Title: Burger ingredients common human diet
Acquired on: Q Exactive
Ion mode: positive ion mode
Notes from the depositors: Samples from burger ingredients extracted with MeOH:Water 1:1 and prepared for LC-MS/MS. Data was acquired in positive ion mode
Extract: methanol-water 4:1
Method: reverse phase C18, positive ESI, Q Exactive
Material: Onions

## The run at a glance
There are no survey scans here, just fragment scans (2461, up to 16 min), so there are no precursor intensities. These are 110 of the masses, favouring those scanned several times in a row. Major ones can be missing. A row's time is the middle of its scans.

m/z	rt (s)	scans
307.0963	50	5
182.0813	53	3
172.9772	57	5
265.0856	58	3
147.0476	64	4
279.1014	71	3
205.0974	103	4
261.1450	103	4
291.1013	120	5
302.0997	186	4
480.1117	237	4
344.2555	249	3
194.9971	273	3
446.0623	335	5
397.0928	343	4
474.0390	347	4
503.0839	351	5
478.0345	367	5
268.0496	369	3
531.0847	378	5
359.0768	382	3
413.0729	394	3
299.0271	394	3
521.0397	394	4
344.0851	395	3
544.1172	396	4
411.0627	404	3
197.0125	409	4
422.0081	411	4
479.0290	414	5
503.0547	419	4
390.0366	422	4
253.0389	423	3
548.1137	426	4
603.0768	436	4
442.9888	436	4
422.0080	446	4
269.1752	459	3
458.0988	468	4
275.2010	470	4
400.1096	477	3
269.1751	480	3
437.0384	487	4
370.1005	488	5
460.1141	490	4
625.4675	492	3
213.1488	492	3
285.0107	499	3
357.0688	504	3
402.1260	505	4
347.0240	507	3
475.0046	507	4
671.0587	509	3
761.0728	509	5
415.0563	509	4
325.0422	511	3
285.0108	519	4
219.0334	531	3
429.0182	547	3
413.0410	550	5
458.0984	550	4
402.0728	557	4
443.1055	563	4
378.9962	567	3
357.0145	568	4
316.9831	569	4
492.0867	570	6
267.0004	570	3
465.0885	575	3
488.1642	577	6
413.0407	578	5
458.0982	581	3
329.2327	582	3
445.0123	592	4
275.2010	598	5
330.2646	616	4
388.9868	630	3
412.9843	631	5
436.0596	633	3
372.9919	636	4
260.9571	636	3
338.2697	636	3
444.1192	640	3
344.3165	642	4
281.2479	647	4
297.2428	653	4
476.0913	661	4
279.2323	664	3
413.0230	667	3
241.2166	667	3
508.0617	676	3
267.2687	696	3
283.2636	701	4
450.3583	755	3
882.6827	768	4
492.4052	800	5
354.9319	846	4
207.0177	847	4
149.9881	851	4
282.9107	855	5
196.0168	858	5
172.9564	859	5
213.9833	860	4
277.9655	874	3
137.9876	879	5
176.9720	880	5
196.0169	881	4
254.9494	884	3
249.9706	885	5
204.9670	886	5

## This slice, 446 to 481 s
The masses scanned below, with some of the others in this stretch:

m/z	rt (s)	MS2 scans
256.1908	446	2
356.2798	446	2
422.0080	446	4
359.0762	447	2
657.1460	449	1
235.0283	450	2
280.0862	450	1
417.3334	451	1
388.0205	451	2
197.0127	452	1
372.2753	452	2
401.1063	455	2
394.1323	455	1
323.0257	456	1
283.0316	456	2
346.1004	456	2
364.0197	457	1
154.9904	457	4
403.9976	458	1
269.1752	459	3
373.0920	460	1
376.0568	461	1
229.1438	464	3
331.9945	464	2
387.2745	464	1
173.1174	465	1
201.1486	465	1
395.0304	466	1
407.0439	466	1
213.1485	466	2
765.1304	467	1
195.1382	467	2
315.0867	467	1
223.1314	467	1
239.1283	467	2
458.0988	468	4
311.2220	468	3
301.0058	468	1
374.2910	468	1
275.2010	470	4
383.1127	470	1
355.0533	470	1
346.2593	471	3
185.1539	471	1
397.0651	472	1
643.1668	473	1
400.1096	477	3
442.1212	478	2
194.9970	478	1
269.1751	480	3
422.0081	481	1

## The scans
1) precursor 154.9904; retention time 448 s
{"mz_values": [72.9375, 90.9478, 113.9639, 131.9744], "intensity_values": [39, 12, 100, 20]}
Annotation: Reads as inorganic or metal-containing ion.

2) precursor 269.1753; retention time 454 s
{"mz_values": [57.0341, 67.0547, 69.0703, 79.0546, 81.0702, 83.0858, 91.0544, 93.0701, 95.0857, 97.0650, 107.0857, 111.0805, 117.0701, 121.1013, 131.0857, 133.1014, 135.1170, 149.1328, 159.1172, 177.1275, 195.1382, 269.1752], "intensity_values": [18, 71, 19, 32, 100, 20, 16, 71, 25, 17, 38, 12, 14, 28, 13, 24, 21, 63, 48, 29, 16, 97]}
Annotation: Composition C15H25O4+; not identified further.
Assigned peaks:
- 57.0341 C3H5O+
- 67.0547 C5H7+
- 69.0703 C5H9+
- 79.0546 C6H7+
- 81.0702 C6H9+
- 83.0858 C6H11+
- 91.0544 C7H7+
- 93.0701 C7H9+
- 95.0857 C7H11+
- 97.0650 C6H9O+
- 107.0857 C8H11+
- 111.0805 C7H11O+
- 117.0701 C9H9+
- 121.1013 C9H13+
- 131.0857 C10H11+
- 133.1014 C10H13+
- 135.1170 C10H15+
- 149.1328 C11H17+
- 159.1172 C12H15+
- 177.1275 C12H17O+
- 195.1382 C12H19O2+
- 269.1752 C15H25O4+ precursor

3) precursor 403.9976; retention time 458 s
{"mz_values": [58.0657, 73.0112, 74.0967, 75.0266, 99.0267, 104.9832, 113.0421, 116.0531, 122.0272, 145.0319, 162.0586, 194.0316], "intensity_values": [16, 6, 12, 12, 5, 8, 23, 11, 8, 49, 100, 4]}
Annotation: By mass alone: 74.0967 C4H12N+, 58.0657 C3H8N+.

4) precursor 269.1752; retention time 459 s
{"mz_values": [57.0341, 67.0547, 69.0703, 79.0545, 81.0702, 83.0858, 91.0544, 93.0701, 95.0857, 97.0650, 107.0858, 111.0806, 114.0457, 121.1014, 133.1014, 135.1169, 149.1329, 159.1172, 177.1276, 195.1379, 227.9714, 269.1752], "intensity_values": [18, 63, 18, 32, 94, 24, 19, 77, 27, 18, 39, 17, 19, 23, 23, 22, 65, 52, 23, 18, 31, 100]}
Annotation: Composition C15H25O4+; not identified further.
Assigned peaks:
- 57.0341 C3H5O+
- 67.0547 C5H7+
- 69.0703 C5H9+
- 79.0545 C6H7+
- 81.0702 C6H9+
- 83.0858 C6H11+
- 91.0544 C7H7+
- 93.0701 C7H9+
- 95.0857 C7H11+
- 97.0650 C6H9O+
- 107.0858 C8H11+
- 111.0806 C7H11O+
- 114.0457 C9H6+•
- 121.1014 C9H13+
- 133.1014 C10H13+
- 135.1169 C10H15+
- 149.1329 C11H17+
- 159.1172 C12H15+
- 177.1276 C12H17O+
- 195.1379 C12H19O2+
- 269.1752 C15H25O4+ precursor

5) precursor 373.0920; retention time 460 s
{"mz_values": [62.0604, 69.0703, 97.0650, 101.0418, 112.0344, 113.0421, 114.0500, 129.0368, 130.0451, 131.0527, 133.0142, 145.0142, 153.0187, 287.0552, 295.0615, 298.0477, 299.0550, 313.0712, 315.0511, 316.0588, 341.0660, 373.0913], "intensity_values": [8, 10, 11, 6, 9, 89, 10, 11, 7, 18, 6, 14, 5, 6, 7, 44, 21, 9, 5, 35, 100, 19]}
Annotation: Composition C19H17O8+; not identified further.
Assigned peaks:
- 69.0703 C5H9+
- 97.0650 C6H9O+
- 133.0142 C4H5O5+
- 145.0142 C5H5O5+
- 153.0187 C7H5O4+
- 287.0552 C15H11O6+
- 295.0615 C17H11O5+
- 298.0477 C16H10O6+•
- 299.0550 C16H11O6+
- 313.0712 C17H13O6+
- 315.0511 C16H11O7+
- 316.0588 C16H12O7+•
- 341.0660 C18H13O7+
- 373.0913 C19H17O8+ precursor

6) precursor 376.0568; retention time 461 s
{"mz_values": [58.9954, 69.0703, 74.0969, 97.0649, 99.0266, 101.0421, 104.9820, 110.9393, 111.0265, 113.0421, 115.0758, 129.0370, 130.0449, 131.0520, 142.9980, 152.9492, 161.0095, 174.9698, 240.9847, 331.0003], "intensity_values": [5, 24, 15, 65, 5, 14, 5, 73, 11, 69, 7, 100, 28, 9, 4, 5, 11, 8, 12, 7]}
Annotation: By mass alone: 115.0758 C6H11O2+, 97.0649 C6H9O+, 74.0969 C4H12N+, 69.0703 C5H9+.

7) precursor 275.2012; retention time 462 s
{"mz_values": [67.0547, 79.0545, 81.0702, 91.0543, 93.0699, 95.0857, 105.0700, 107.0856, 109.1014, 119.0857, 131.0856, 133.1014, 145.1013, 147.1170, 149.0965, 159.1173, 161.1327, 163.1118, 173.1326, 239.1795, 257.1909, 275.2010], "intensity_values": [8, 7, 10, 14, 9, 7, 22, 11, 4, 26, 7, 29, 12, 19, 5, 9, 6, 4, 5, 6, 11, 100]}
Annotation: Composition C18H27O2+; not identified further. Class: Fatty Acyls. Possibly formed in the source.
Assigned peaks:
- 67.0547 C5H7+
- 79.0545 C6H7+
- 81.0702 C6H9+
- 91.0543 C7H7+
- 93.0699 C7H9+
- 95.0857 C7H11+
- 105.0700 C8H9+
- 107.0856 C8H11+
- 109.1014 C8H13+
- 119.0857 C9H11+
- 131.0856 C10H11+
- 133.1014 C10H13+
- 145.1013 C11H13+
- 147.1170 C11H15+
- 149.0965 C10H13O+
- 159.1173 C12H15+
- 161.1327 C12H17+
- 163.1118 C11H15O+
- 173.1326 C13H17+
- 239.1795 C18H23+
- 257.1909 C18H25O+
- 275.2010 C18H27O2+ precursor

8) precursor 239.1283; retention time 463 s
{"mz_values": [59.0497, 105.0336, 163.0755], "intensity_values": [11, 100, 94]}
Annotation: Ion C13H19O4+, likely [M+H]+ of C13H18O4; structure open. Class: Benzene and substituted derivatives.
Assigned peaks:
- 59.0497 C3H7O+
- 105.0336 C7H5O+
- 163.0755 C10H11O2+

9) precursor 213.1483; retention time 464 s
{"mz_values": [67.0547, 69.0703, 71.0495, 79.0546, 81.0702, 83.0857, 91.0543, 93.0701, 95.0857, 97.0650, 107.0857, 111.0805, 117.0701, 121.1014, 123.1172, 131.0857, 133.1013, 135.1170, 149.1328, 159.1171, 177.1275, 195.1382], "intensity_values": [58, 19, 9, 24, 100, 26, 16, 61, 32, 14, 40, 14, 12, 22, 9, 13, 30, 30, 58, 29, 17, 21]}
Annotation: Composition C12H21O3+; not identified further.
Assigned peaks:
- 67.0547 C5H7+
- 69.0703 C5H9+
- 71.0495 C4H7O+
- 79.0546 C6H7+
- 81.0702 C6H9+
- 83.0857 C6H11+
- 91.0543 C7H7+
- 93.0701 C7H9+
- 95.0857 C7H11+
- 97.0650 C6H9O+
- 107.0857 C8H11+
- 111.0805 C7H11O+
- 117.0701 C9H9+
- 121.1014 C9H13+
- 123.1172 C9H15+
- 131.0857 C10H11+
- 133.1013 C10H13+
- 135.1170 C10H15+
- 149.1328 C11H17+
- 159.1171 C12H15+
- 177.1275 C12H17O+
- 195.1382 C12H19O2+

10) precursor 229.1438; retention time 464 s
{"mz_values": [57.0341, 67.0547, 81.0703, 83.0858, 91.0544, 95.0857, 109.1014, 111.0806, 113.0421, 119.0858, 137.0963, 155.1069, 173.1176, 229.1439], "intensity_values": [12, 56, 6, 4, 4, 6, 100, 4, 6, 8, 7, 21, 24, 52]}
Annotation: Ion C12H21O4+, likely [M+H]+ of C12H20O4; structure open.
Assigned peaks:
- 57.0341 C3H5O+
- 67.0547 C5H7+
- 81.0703 C6H9+
- 83.0858 C6H11+
- 91.0544 C7H7+
- 95.0857 C7H11+
- 109.1014 C8H13+
- 111.0806 C7H11O+
- 119.0858 C9H11+
- 137.0963 C9H13O+
- 155.1069 C9H15O2+
- 173.1176 C9H17O3+
- 229.1439 C12H21O4+ precursor

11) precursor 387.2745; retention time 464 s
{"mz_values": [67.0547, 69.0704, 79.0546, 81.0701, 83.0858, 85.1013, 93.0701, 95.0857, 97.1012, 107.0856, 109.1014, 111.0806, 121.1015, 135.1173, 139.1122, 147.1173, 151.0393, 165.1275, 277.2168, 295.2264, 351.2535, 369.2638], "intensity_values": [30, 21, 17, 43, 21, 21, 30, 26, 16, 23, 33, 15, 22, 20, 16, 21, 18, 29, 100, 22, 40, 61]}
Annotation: Ion C21H39O6+, likely [M+H]+ of C21H38O6; structure open.
Assigned peaks:
- 67.0547 C5H7+
- 69.0704 C5H9+
- 79.0546 C6H7+
- 81.0701 C6H9+
- 83.0858 C6H11+
- 85.1013 C6H13+
- 93.0701 C7H9+
- 95.0857 C7H11+
- 97.1012 C7H13+
- 107.0856 C8H11+
- 109.1014 C8H13+
- 111.0806 C7H11O+
- 121.1015 C9H13+
- 135.1173 C10H15+
- 139.1122 C9H15O+
- 147.1173 C11H15+
- 151.0393 C8H7O3+
- 165.1275 C11H17O+
- 277.2168 C18H29O2+
- 295.2264 C18H31O3+
- 351.2535 C21H35O4+
- 369.2638 C21H37O5+

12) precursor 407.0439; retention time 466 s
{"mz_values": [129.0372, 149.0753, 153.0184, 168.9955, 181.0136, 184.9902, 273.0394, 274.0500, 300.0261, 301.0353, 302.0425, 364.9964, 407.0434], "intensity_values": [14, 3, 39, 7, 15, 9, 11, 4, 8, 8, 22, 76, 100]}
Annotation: C18H15O9S+ fits the precursor's mass; [M+H]+ of C18H14O9S. Structure not assigned.
Assigned peaks:
- 129.0372 C6H9OS+
- 153.0184 C7H5O4+
- 168.9955 C7H5O3S+
- 181.0136 C8H5O5+
- 184.9902 C7H5O4S+
- 273.0394 C14H9O6+
- 300.0261 C15H8O7+•
- 301.0353 C15H9O7+
- 302.0425 C15H10O7+•
- 364.9964 C15H9O9S+
- 407.0434 C18H15O9S+ precursor

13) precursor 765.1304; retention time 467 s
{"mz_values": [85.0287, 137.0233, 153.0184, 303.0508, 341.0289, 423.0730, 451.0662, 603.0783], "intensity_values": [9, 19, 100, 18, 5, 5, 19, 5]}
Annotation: Ion C36H29O19+, likely [M+H]+ of C36H28O19; structure open. Class: Flavonoids.
Assigned peaks:
- 85.0287 C4H5O2+
- 137.0233 C7H5O3+
- 153.0184 C7H5O4+
- 303.0508 C15H11O7+
- 341.0289 C17H9O8+
- 423.0730 C22H15O9+
- 451.0662 C23H15O10+
- 603.0783 C30H19O14+
Possible structures for C36H28O19 [M+H]+ (probability):
- O=C1c2c(O)cc(O)cc2OC2(c3ccc(O)c(O)c3)OC12c1c(O)cc(O)c2c(=O)c(OC3OC(CO)C(O)C(O)C3O)c(-c3ccc(O)c(O)c3)oc12 (in silico) (12%)
- O=C1c2c(O)cc(OC3OC(CO)C(O)C(O)C3O)cc2OC2(c3ccc(O)c(O)c3)OC12c1c(O)cc(O)c2c(=O)c(O)c(-c3ccc(O)c(O)c3)oc12 (in silico) (5%)
- O=C1c2c(O)cc(O)cc2OC2(c3ccc(O)c(O)c3)OC12c1c(O)cc(O)c2c(=O)c(O)c(-c3ccc(OC4OC(CO)C(O)C(O)C4O)c(O)c3)oc12 (4%)
- none of these (79%)

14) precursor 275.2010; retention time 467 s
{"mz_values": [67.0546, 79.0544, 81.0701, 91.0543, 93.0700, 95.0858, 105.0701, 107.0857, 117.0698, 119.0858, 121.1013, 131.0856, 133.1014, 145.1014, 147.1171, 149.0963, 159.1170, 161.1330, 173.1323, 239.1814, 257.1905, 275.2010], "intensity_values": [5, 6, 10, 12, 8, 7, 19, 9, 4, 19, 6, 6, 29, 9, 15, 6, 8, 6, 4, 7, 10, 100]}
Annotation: Composition C18H27O2+; not identified further. Possibly formed in the source.
Assigned peaks:
- 67.0546 C5H7+
- 79.0544 C6H7+
- 81.0701 C6H9+
- 91.0543 C7H7+
- 93.0700 C7H9+
- 95.0858 C7H11+
- 105.0701 C8H9+
- 107.0857 C8H11+
- 117.0698 C9H9+
- 119.0858 C9H11+
- 121.1013 C9H13+
- 131.0856 C10H11+
- 133.1014 C10H13+
- 145.1014 C11H13+
- 147.1171 C11H15+
- 149.0963 C10H13O+
- 159.1170 C12H15+
- 161.1330 C12H17+
- 173.1323 C13H17+
- 257.1905 C18H25O+
- 275.2010 C18H27O2+ precursor

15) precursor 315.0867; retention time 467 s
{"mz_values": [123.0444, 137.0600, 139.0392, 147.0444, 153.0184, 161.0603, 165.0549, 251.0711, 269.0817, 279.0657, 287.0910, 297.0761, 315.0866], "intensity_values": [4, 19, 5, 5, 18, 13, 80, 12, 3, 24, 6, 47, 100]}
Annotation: Composition C17H15O6+; not identified further.
Assigned peaks:
- 123.0444 C7H7O2+
- 137.0600 C8H9O2+
- 139.0392 C7H7O3+
- 147.0444 C9H7O2+
- 153.0184 C7H5O4+
- 161.0603 C10H9O2+
- 165.0549 C9H9O3+
- 251.0711 C16H11O3+
- 269.0817 C16H13O4+
- 279.0657 C17H11O4+
- 287.0910 C16H15O5+
- 297.0761 C17H13O5+
- 315.0866 C17H15O6+ precursor

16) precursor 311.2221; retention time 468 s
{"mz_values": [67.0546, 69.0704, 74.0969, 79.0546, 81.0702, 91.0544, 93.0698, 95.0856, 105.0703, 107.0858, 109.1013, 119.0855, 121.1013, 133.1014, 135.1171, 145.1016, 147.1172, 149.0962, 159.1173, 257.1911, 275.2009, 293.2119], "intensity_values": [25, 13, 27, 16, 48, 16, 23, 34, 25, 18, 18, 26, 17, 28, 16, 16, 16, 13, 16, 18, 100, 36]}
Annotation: Composition C18H31O4+; not identified further.
Assigned peaks:
- 67.0546 C5H7+
- 69.0704 C5H9+
- 79.0546 C6H7+
- 81.0702 C6H9+
- 91.0544 C7H7+
- 93.0698 C7H9+
- 95.0856 C7H11+
- 105.0703 C8H9+
- 107.0858 C8H11+
- 109.1013 C8H13+
- 119.0855 C9H11+
- 121.1013 C9H13+
- 133.1014 C10H13+
- 135.1171 C10H15+
- 145.1016 C11H13+
- 147.1172 C11H15+
- 149.0962 C10H13O+
- 159.1173 C12H15+
- 257.1911 C18H25O+
- 275.2009 C18H27O2+
- 293.2119 C18H29O3+

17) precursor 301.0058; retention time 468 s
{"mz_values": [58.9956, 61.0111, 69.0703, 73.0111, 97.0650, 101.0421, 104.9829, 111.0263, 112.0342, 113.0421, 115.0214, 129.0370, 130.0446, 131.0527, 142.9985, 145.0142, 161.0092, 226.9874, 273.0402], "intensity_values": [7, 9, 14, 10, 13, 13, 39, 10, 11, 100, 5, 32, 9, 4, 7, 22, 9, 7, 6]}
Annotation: By mass alone: 97.0650 C6H9O+, 69.0703 C5H9+.

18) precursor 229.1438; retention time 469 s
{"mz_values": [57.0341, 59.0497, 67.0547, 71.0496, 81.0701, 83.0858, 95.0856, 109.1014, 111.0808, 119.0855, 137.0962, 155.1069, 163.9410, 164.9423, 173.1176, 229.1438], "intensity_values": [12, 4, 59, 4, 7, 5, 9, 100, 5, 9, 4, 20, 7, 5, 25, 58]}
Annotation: Ion C12H21O4+, likely [M+H]+ of C12H20O4; structure open.
Assigned peaks:
- 57.0341 C3H5O+
- 59.0497 C3H7O+
- 67.0547 C5H7+
- 71.0496 C4H7O+
- 81.0701 C6H9+
- 83.0858 C6H11+
- 95.0856 C7H11+
- 109.1014 C8H13+
- 111.0808 C7H11O+
- 119.0855 C9H11+
- 137.0962 C9H13O+
- 155.1069 C9H15O2+
- 173.1176 C9H17O3+
- 229.1438 C12H21O4+ precursor

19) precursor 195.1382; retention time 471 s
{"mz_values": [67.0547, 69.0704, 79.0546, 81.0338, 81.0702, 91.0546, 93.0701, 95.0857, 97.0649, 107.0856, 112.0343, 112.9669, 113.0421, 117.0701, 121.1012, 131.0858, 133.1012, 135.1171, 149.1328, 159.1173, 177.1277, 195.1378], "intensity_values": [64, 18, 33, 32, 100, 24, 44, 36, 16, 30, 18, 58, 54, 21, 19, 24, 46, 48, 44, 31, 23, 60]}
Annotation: Composition C12H19O2+; not identified further.
Assigned peaks:
- 67.0547 C5H7+
- 69.0704 C5H9+
- 79.0546 C6H7+
- 81.0338 C5H5O+
- 81.0702 C6H9+
- 91.0546 C7H7+
- 93.0701 C7H9+
- 95.0857 C7H11+
- 97.0649 C6H9O+
- 107.0856 C8H11+
- 117.0701 C9H9+
- 121.1012 C9H13+
- 131.0858 C10H11+
- 133.1012 C10H13+
- 135.1171 C10H15+
- 149.1328 C11H17+
- 159.1173 C12H15+
- 177.1277 C12H17O+
- 195.1378 C12H19O2+ precursor

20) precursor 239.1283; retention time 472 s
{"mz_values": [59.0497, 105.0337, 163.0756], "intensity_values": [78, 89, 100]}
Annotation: Ion C13H19O4+, likely [M+H]+ of C13H18O4; structure open.
Assigned peaks:
- 59.0497 C3H7O+
- 105.0337 C7H5O+
- 163.0756 C10H11O2+
Possible structures for C13H18O4 [M+H]+ (probability):
- 2-[2-(2-methoxyethoxy)ethoxy]-1-phenylethanone, COCCOCCOCC(=O)c1ccccc1 (14%)
- 1-(2-hydroxypropoxy)propan-2-yl benzoate, CC(O)COCC(C)OC(=O)c1ccccc1 (9%)
- none of these (77%)

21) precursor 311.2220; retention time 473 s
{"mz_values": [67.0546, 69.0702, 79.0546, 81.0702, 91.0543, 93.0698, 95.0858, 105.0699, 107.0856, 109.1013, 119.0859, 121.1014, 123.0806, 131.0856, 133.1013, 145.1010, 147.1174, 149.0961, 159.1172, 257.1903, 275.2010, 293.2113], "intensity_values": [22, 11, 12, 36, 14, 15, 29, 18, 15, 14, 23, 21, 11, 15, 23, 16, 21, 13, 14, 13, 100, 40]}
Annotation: Composition C18H31O4+; not identified further.
Assigned peaks:
- 67.0546 C5H7+
- 69.0702 C5H9+
- 79.0546 C6H7+
- 81.0702 C6H9+
- 91.0543 C7H7+
- 93.0698 C7H9+
- 95.0858 C7H11+
- 105.0699 C8H9+
- 107.0856 C8H11+
- 109.1013 C8H13+
- 119.0859 C9H11+
- 121.1014 C9H13+
- 123.0806 C8H11O+
- 131.0856 C10H11+
- 133.1013 C10H13+
- 145.1010 C11H13+
- 147.1174 C11H15+
- 149.0961 C10H13O+
- 159.1172 C12H15+
- 257.1903 C18H25O+
- 275.2010 C18H27O2+
- 293.2113 C18H29O3+

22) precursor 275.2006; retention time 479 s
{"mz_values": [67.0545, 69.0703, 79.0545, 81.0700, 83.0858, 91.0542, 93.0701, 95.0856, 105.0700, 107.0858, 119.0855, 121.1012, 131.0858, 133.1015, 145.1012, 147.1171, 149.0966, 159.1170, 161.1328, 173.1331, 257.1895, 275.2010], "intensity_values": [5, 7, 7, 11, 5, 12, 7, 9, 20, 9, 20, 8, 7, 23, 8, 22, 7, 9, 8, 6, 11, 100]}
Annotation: Composition C18H27O2+; not identified further.
Assigned peaks:
- 67.0545 C5H7+
- 69.0703 C5H9+
- 79.0545 C6H7+
- 81.0700 C6H9+
- 83.0858 C6H11+
- 91.0542 C7H7+
- 93.0701 C7H9+
- 95.0856 C7H11+
- 105.0700 C8H9+
- 107.0858 C8H11+
- 119.0855 C9H11+
- 121.1012 C9H13+
- 131.0858 C10H11+
- 133.1015 C10H13+
- 145.1012 C11H13+
- 147.1171 C11H15+
- 149.0966 C10H13O+
- 159.1170 C12H15+
- 161.1328 C12H17+
- 173.1331 C13H17+
- 257.1895 C18H25O+
- 275.2010 C18H27O2+ precursor

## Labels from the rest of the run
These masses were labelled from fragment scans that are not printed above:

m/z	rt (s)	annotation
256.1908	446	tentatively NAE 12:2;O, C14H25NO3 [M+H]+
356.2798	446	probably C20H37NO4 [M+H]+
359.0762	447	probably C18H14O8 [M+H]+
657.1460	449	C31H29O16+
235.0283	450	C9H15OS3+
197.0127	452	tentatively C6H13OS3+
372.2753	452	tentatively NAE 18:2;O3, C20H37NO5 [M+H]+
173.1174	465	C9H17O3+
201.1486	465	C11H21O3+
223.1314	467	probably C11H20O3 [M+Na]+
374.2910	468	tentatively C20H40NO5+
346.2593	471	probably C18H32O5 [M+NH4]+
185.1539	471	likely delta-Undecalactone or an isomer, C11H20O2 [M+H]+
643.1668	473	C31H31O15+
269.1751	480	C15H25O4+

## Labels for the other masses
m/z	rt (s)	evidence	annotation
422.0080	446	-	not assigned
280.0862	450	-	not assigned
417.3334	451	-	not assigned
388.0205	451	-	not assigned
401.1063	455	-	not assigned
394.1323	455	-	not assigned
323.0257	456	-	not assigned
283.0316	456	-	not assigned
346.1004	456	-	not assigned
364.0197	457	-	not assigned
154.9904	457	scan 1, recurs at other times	probably an inorganic or metal-containing ion (perhaps background, or a peak's tail)
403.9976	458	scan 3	not assigned
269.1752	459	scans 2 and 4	C15H25O4+
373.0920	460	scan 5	C19H17O8+
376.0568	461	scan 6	not assigned
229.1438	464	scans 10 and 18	probably C12H20O4 [M+H]+
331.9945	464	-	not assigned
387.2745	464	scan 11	probably C21H38O6 [M+H]+
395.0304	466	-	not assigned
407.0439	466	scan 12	probably C18H14O9S [M+H]+
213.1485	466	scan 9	C12H21O3+
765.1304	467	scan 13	probably C36H28O19 [M+H]+
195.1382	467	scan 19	C12H19O2+
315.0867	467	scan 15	C17H15O6+
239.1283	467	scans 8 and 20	probably C13H18O4 [M+H]+
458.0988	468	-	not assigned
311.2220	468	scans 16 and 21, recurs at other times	C18H31O4+ (perhaps background, or a peak's tail)
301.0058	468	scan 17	not assigned
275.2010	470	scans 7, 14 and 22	C18H27O2+
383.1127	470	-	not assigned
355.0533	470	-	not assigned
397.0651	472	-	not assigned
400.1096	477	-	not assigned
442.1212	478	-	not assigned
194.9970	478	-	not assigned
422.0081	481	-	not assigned